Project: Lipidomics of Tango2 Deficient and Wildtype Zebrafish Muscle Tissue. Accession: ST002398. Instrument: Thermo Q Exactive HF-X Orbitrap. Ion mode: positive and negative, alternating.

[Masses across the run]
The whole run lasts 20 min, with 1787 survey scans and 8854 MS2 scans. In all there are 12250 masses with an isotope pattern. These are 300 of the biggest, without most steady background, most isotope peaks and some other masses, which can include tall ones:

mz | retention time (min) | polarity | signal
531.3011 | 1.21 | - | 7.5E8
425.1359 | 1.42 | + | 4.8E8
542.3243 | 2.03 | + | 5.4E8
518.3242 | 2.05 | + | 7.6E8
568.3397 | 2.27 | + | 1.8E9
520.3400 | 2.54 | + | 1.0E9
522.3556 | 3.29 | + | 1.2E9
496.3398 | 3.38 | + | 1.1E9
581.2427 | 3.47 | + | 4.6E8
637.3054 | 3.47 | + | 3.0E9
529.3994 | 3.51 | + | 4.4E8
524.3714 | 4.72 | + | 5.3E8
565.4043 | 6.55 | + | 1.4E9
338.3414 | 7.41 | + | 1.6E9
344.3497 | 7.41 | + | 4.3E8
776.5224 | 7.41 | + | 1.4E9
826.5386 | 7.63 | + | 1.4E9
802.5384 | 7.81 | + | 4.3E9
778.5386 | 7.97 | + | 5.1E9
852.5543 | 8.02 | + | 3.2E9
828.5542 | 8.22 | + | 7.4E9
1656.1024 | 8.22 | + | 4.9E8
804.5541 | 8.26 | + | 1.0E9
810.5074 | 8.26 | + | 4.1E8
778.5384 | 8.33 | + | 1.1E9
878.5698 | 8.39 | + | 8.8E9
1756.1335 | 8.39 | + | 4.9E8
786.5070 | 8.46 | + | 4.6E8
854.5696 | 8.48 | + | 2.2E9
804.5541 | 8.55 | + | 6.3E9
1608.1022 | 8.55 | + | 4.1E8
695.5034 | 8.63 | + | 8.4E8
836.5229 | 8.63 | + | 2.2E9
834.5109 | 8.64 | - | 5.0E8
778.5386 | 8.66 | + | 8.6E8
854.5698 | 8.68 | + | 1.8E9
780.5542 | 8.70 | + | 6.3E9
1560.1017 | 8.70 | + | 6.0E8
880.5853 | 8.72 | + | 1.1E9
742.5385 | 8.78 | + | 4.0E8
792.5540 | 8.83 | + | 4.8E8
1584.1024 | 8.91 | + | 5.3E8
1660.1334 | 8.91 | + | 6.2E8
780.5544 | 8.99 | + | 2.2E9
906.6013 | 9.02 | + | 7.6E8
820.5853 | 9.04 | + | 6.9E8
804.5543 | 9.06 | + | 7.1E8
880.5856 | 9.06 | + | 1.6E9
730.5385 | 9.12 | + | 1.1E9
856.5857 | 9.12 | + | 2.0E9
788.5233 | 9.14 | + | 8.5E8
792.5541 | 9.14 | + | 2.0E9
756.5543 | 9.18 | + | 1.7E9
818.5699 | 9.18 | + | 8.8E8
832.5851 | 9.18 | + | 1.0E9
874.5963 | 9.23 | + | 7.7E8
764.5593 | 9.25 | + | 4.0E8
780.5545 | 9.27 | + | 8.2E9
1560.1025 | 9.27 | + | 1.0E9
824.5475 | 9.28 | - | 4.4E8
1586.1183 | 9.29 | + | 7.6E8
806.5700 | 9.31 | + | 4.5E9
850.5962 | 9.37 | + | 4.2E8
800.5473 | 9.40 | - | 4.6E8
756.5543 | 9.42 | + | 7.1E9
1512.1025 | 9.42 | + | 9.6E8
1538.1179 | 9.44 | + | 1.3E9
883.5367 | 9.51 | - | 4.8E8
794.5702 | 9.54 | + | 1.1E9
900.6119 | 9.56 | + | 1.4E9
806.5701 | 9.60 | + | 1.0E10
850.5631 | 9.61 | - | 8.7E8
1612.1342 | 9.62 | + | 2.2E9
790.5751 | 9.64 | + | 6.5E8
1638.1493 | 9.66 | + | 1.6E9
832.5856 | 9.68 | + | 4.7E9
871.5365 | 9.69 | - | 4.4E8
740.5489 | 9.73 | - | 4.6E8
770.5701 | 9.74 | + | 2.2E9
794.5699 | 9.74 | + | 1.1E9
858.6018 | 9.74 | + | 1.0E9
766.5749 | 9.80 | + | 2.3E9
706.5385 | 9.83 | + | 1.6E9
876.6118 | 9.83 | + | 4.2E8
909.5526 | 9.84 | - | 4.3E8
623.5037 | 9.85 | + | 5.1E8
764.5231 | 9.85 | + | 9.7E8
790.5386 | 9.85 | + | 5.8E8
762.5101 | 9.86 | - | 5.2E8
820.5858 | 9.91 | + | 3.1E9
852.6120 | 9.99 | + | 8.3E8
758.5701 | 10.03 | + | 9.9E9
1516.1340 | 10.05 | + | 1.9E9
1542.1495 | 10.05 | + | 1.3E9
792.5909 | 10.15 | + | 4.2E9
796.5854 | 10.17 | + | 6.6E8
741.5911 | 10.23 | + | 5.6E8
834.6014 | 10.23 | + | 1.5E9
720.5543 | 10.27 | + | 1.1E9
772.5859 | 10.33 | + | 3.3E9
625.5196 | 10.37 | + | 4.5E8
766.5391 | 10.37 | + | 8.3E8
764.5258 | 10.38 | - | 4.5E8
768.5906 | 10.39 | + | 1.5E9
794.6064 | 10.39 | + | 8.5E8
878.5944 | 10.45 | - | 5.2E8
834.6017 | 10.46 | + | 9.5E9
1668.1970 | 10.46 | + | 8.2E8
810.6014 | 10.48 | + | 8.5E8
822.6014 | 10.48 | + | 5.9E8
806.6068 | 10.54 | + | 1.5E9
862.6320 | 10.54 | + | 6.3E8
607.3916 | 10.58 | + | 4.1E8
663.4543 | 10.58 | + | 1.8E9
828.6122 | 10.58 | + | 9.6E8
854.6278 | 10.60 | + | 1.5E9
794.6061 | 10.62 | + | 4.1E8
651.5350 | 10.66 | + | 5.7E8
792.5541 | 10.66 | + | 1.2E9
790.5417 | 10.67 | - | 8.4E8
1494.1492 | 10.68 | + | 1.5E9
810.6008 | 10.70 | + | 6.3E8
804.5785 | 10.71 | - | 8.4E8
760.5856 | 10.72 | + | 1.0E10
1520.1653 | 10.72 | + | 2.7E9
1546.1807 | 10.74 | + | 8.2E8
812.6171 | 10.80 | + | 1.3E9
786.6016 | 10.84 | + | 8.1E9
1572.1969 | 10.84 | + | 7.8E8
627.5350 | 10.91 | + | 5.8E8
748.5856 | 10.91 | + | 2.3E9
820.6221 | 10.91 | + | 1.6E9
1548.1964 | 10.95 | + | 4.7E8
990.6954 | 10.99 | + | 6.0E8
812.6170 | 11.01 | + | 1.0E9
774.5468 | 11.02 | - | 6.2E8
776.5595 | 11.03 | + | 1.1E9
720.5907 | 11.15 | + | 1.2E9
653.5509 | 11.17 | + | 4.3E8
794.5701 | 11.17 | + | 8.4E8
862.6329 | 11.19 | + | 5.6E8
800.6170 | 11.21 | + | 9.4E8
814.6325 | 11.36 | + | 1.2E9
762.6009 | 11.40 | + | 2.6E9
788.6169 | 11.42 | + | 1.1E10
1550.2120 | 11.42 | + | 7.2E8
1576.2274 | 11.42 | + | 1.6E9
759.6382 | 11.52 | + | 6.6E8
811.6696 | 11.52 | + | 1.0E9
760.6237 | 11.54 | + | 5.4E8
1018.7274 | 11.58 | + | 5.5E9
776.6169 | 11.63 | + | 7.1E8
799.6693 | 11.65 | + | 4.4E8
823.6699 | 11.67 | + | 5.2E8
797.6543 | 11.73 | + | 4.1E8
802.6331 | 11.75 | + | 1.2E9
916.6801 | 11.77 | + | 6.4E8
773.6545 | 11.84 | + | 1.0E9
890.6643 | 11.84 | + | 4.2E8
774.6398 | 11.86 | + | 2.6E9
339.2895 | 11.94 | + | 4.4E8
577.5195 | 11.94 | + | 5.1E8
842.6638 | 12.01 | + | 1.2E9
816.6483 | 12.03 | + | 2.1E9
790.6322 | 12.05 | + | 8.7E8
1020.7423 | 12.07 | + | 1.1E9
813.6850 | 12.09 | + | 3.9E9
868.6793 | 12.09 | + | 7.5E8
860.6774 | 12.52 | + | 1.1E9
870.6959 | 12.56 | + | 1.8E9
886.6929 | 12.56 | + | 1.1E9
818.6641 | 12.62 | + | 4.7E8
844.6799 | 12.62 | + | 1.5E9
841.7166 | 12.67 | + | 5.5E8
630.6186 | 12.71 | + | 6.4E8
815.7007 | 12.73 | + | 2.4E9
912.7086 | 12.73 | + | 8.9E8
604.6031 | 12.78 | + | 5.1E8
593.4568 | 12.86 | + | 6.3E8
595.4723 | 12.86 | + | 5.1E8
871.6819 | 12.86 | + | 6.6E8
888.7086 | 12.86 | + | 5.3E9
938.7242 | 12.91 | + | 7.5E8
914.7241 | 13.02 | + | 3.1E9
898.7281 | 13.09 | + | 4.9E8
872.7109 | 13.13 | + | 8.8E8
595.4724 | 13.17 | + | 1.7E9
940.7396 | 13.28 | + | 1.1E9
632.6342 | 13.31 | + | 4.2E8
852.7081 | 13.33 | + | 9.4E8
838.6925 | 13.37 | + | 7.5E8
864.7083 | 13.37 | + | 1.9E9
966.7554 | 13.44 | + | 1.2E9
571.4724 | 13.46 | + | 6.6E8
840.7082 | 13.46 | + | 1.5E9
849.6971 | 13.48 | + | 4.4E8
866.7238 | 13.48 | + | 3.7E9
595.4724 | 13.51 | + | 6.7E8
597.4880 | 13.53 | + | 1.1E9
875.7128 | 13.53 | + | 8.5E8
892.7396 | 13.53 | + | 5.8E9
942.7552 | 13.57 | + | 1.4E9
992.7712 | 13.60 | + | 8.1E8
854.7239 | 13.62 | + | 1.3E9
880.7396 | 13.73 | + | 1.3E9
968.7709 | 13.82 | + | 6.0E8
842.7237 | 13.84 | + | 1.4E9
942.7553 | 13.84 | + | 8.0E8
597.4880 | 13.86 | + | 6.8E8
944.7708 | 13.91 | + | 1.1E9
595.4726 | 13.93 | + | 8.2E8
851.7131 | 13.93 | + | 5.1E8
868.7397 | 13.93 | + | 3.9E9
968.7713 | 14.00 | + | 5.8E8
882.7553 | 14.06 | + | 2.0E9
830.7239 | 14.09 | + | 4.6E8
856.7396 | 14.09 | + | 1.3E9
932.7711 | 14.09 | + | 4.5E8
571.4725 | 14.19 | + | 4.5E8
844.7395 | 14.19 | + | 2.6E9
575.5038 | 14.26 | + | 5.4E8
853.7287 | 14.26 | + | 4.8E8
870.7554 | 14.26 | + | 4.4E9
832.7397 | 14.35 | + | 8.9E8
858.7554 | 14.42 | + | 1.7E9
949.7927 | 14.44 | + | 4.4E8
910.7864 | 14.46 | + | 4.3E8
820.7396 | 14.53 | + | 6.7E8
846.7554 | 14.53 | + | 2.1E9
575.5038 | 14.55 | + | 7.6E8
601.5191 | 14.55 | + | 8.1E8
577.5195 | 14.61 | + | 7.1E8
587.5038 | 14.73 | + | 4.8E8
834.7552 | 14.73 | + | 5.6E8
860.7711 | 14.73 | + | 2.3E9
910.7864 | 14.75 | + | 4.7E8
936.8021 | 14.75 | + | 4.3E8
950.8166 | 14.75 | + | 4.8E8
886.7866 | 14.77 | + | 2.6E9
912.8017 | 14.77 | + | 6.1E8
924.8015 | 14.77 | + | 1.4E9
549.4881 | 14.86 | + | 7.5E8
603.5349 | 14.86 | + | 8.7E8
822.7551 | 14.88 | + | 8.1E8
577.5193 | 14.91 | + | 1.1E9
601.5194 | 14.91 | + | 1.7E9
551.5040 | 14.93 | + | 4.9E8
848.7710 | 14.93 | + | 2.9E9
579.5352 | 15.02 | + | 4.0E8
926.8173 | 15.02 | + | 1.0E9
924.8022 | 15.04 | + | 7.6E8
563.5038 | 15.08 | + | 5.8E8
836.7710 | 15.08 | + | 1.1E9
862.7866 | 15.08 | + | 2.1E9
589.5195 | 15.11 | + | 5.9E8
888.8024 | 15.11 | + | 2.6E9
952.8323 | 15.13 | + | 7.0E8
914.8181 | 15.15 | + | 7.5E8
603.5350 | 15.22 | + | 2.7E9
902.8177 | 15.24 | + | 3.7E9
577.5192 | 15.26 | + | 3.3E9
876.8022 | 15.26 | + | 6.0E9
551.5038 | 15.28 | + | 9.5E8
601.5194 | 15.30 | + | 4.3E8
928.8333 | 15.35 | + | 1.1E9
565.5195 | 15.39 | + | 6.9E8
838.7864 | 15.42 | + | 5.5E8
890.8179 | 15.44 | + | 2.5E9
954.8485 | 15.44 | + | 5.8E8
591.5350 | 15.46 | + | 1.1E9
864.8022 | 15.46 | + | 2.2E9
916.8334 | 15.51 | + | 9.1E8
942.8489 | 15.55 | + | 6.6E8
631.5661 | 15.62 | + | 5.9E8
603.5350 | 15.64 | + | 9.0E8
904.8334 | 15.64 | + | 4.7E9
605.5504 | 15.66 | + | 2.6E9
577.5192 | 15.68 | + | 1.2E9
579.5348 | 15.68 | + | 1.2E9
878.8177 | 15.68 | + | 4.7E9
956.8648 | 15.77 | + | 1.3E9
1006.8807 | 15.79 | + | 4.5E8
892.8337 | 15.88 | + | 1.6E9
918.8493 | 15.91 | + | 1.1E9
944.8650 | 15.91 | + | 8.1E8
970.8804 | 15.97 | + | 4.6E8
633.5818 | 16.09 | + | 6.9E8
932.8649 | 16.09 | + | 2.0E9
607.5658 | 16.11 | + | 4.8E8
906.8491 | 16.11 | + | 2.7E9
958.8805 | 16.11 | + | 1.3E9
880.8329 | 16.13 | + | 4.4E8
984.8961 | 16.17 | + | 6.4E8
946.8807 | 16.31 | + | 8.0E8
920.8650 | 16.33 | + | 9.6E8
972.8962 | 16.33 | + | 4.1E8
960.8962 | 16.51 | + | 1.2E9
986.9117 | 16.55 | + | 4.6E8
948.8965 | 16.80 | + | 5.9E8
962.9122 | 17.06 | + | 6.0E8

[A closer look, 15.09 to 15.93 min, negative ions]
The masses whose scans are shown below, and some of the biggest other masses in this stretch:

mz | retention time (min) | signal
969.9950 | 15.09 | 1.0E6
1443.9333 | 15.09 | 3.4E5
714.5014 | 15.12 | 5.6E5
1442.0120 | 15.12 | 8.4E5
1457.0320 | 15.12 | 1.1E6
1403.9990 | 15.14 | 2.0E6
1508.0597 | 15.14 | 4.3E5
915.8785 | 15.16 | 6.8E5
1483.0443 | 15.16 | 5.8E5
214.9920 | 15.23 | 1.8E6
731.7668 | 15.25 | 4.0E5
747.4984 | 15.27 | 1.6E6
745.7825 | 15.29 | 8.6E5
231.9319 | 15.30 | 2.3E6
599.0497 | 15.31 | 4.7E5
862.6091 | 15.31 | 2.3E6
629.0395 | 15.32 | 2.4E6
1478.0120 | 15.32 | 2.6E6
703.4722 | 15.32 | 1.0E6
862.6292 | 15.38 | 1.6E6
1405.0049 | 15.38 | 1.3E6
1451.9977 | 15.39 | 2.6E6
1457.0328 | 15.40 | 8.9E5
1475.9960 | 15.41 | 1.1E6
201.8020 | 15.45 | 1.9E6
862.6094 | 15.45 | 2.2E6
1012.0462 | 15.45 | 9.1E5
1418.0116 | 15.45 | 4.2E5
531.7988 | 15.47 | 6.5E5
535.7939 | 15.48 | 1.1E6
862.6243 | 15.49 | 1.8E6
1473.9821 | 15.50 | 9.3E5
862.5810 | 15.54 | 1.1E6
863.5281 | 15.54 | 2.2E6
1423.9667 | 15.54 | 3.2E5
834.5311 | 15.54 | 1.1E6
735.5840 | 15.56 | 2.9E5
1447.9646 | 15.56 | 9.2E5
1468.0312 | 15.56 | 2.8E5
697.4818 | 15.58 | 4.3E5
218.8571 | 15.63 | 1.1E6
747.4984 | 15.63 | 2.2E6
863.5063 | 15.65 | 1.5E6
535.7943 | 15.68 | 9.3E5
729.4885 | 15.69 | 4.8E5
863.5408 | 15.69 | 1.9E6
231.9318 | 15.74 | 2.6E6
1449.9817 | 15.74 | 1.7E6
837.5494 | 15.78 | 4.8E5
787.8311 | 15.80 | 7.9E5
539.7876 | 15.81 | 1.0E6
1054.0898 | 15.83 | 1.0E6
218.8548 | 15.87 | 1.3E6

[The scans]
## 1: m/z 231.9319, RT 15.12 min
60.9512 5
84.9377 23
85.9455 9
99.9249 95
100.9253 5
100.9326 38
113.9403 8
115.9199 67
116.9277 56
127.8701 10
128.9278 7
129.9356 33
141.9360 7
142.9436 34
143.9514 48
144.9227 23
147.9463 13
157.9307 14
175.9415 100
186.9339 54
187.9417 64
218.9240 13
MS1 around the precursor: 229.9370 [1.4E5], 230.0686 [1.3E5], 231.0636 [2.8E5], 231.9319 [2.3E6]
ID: Reads as inorganic or metal-containing ion. Confidence 0.80.

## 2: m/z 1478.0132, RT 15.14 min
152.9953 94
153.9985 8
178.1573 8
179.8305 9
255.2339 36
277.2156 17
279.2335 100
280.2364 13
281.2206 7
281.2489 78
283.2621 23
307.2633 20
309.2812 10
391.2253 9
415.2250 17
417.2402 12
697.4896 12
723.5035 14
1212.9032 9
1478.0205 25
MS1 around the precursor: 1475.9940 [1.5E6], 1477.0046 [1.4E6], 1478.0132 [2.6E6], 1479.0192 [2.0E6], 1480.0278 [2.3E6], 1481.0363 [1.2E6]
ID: Ion formula probably C83H147O17P2-.

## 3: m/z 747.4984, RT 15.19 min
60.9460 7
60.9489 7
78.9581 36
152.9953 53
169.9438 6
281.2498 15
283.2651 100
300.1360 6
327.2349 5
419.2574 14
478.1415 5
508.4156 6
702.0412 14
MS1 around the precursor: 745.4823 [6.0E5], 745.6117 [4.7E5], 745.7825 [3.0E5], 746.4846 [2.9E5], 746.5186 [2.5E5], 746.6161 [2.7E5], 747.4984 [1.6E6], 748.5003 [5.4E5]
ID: [M-H]- of PA 18:0_22:6, C43H73O8P (rule-based lipid annotation).
Peaks: 281.2498 C18H33O2-; 283.2651 C18H35O2-; 327.2349 C22H31O2-; 419.2574 C21H40O6P-

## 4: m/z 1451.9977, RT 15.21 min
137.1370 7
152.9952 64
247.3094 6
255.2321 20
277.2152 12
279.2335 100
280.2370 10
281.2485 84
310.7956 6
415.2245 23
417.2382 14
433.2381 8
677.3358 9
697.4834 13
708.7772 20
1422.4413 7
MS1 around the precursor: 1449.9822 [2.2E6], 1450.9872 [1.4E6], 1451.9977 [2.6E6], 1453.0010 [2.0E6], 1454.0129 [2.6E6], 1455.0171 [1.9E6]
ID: Ion formula probably C81H145O17P2-.

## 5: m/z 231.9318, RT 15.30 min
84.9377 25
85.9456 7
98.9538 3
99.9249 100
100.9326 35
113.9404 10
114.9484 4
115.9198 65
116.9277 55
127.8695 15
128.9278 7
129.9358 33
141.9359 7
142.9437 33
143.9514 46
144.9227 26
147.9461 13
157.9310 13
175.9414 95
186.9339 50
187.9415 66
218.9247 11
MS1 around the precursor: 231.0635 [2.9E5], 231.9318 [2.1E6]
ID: Reads as inorganic or metal-containing ion. Confidence 0.80.

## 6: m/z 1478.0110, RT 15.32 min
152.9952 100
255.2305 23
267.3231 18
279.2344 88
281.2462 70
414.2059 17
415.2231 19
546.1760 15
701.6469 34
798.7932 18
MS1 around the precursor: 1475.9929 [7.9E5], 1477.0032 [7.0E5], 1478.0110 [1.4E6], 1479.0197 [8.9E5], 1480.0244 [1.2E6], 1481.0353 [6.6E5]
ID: Ion formula probably C83H145O17P2-. What was isolated is the M+2 isotope of that ion.

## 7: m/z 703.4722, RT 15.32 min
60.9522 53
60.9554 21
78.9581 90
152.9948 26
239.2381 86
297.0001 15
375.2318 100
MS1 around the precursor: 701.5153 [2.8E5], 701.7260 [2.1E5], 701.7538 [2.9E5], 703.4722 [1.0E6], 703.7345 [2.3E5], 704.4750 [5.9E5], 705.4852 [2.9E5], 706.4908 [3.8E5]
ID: A weak lead: PA O-38:7, C41H69O7P, [M-H]-.

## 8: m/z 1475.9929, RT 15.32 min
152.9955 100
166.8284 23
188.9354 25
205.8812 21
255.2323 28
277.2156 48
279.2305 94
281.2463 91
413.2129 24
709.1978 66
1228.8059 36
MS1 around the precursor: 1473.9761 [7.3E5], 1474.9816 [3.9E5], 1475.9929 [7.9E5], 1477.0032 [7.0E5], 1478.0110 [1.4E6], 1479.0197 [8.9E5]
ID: Ion formula probably C83H145O17P2-. A better scan would help confirm this.

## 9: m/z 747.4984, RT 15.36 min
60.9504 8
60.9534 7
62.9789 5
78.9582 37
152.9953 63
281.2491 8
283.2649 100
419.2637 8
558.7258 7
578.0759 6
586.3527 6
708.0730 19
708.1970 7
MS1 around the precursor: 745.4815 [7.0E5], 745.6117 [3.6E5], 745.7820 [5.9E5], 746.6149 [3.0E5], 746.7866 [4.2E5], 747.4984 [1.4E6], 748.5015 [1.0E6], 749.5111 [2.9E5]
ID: Likely formula C43H73O8P ([M-H]-, ion C43H72O8P-).

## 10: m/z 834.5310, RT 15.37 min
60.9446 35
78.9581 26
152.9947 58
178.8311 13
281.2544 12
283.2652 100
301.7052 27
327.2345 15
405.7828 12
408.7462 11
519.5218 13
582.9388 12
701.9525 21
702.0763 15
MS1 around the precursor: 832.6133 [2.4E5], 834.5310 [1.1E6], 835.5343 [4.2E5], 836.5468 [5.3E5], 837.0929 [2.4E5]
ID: Ion formula probably C46H77NO10P-.

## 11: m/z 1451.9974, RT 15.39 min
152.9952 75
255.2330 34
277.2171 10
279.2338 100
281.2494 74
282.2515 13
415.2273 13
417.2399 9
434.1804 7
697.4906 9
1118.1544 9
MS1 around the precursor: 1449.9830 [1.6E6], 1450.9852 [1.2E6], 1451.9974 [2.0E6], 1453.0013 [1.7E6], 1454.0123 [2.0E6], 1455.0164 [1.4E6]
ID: Ion formula probably C81H145O17P2-. Confidence 0.73. Class: Glycerophospholipids.
Peaks: 279.2338 C18H31O2-; 281.2494 C18H33O2-; 415.2273 C21H36O6P-

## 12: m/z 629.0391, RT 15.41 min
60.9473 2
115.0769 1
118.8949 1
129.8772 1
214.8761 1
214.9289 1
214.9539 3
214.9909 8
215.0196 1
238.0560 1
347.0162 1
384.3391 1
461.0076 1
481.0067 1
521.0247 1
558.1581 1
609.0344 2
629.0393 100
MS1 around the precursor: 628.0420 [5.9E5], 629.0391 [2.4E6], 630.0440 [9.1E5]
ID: Precursor loses HF to 609.0344. Small ions: 115.0769 C6H11O2-.

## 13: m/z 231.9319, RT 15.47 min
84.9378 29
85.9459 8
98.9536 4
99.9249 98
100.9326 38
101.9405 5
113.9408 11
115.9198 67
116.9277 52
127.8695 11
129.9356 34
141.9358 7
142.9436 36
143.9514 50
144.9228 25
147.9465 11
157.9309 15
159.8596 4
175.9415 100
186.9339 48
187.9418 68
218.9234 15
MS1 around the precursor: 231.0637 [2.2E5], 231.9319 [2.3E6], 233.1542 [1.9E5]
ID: Reads as inorganic or metal-containing ion. Confidence 0.80.

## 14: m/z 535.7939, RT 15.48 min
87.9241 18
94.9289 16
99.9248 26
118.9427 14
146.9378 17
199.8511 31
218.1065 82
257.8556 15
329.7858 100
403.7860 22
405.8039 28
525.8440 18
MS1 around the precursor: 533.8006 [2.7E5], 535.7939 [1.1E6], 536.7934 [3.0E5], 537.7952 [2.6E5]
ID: Reads as inorganic or metal-containing ion. Confidence 0.65.

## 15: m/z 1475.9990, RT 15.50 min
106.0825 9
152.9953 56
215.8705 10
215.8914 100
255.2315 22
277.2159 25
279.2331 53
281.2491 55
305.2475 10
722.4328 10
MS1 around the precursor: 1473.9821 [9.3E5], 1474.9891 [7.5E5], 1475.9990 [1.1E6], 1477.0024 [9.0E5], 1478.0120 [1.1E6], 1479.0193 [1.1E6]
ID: Ion formula probably C83H145O17P2-.

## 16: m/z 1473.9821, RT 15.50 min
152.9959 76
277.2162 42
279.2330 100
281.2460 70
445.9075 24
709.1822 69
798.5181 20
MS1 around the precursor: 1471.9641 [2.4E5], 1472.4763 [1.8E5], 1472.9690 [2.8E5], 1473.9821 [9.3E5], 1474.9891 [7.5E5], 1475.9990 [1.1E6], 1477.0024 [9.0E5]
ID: Ion formula probably C81H144NaO17P2-. This ion alone may not settle the call.

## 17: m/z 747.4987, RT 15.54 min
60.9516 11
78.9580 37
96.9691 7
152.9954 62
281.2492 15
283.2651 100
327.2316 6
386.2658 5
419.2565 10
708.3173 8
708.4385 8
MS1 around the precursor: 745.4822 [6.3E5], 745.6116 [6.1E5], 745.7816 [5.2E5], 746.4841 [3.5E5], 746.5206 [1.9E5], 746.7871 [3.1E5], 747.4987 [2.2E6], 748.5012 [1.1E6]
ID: Likely formula C43H73O8P ([M-H]-, ion C43H72O8P-).

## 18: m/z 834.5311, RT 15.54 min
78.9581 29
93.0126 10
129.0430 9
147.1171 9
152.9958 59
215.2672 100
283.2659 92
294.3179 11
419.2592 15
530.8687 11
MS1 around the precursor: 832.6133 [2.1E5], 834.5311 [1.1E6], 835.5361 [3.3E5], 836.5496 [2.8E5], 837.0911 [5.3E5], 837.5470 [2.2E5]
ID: Ion formula C46H77NO10P-; adduct and structure open. Confidence 0.98. Class: Glycerophospholipids.
Peaks: 152.9958 C3H6O5P-; 283.2659 C18H35O2-; 294.3179 C20H40N-; 419.2592 C21H40O6P-

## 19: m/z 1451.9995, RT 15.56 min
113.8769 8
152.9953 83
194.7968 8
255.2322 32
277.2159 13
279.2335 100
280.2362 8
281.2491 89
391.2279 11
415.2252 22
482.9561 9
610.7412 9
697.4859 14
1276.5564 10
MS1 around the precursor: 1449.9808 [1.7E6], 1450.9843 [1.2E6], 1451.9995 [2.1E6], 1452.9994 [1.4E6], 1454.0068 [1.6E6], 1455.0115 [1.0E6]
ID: Ion formula probably C81H145O17P2-. Confidence 0.73. Class: Glycerophospholipids.
Peaks: 279.2335 C18H31O2-; 281.2491 C18H33O2-; 391.2279 C19H36O6P-

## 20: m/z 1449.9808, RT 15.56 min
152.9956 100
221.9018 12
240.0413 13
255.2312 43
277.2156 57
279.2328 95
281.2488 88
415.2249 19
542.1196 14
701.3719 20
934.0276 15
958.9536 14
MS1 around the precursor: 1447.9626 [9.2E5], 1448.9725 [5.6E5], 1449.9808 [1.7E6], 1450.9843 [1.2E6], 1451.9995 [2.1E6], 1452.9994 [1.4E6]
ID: Likely formula C81H144O17P2 ([M-H]-, ion C81H143O17P2-).

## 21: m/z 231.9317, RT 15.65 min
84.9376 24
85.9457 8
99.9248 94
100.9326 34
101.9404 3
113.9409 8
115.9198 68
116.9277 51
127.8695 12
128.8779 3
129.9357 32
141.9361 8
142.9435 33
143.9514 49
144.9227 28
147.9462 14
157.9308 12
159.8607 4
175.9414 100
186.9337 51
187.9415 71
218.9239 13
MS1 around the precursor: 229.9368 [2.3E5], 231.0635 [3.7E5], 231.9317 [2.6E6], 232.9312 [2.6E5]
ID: Reads as inorganic or metal-containing ion. Confidence 0.80.

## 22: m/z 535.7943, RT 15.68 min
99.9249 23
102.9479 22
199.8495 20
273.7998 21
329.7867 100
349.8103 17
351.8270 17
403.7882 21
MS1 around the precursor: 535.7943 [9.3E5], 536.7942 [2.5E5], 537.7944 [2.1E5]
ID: Reads as inorganic or metal-containing ion. Confidence 0.80.

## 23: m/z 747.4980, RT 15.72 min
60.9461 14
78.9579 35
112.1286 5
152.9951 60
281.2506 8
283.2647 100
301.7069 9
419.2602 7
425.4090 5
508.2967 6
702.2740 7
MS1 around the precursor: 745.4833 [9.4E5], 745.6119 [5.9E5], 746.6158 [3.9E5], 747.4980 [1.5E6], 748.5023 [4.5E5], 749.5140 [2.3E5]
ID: Likely formula C43H73O8P ([M-H]-, ion C43H72O8P-).

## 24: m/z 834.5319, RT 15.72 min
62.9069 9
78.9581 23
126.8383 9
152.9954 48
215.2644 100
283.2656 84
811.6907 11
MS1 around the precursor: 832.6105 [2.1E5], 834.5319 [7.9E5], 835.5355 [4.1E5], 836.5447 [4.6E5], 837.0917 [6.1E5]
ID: Ion formula probably C46H77NO10P-.

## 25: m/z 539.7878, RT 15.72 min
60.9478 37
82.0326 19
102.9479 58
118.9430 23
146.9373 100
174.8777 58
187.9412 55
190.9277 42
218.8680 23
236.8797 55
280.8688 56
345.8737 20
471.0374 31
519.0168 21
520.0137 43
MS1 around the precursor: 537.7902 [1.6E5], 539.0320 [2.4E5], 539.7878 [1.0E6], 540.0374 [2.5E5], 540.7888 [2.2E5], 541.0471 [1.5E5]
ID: Reads as inorganic or metal-containing ion. Confidence 0.80.

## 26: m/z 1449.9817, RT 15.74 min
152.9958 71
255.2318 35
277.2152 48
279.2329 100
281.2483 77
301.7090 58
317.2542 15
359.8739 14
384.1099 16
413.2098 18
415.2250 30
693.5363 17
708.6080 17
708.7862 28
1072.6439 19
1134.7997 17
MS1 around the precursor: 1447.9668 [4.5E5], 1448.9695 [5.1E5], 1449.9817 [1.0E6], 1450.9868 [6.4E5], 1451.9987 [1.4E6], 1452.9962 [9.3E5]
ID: Likely formula C81H144O17P2 ([M-H]-, ion C81H143O17P2-).

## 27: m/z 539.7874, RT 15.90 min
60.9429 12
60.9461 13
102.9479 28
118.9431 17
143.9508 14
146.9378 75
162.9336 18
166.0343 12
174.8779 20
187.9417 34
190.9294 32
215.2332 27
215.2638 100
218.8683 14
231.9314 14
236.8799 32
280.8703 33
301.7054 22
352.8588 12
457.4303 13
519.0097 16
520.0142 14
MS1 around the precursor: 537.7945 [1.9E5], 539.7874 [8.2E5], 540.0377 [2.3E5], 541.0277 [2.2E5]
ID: Reads as inorganic or metal-containing ion. Confidence 0.80.

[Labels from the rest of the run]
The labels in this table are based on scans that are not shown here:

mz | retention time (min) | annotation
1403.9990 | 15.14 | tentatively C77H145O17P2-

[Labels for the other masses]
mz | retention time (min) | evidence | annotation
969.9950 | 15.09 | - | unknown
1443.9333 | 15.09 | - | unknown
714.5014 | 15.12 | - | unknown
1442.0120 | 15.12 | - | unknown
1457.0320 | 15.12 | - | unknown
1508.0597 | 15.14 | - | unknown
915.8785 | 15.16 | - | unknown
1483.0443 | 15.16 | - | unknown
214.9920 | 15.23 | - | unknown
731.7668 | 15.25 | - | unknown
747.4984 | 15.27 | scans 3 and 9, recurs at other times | PA 18:0_22:6, C43H73O8P [M-H]- (perhaps background, or a peak's tail)
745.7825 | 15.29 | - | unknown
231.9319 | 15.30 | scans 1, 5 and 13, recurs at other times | probably an inorganic or metal-containing ion (perhaps background, or a peak's tail)
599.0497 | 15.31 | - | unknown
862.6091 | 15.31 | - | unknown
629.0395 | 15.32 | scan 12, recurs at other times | unknown (perhaps background, or a peak's tail)
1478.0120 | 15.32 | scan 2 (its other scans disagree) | tentatively C83H147O17P2-
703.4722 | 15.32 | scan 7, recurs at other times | tentatively PA O-38:7, C41H69O7P [M-H]- (perhaps background, or a peak's tail)
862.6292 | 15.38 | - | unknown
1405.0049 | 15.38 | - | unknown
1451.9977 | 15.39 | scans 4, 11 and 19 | tentatively C81H145O17P2-
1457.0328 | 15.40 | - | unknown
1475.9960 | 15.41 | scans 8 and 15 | tentatively C83H145O17P2-
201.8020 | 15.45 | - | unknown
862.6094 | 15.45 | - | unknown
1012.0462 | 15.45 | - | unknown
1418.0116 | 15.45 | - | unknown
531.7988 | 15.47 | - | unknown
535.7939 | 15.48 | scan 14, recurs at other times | probably an inorganic or metal-containing ion (perhaps background, or a peak's tail)
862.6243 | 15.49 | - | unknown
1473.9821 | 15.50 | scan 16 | tentatively C81H144NaO17P2-
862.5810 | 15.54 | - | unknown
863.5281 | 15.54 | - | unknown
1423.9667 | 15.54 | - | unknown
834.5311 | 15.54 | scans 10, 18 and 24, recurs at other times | tentatively C46H77NO10P- (perhaps background, or a peak's tail)
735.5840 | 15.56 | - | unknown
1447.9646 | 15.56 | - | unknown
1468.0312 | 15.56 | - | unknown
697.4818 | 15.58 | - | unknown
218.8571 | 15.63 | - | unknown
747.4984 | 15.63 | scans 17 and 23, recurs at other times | probably C43H73O8P [M-H]- (perhaps background, or a peak's tail)
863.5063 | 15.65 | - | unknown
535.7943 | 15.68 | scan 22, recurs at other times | probably an inorganic or metal-containing ion (perhaps background, or a peak's tail)
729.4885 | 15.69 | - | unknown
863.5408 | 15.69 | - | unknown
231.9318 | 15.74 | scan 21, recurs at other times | probably an inorganic or metal-containing ion (perhaps background, or a peak's tail)
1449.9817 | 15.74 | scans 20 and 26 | probably C81H144O17P2 [M-H]-
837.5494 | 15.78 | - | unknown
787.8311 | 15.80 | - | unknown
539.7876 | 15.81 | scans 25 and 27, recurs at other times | probably an inorganic or metal-containing ion (perhaps background, or a peak's tail)
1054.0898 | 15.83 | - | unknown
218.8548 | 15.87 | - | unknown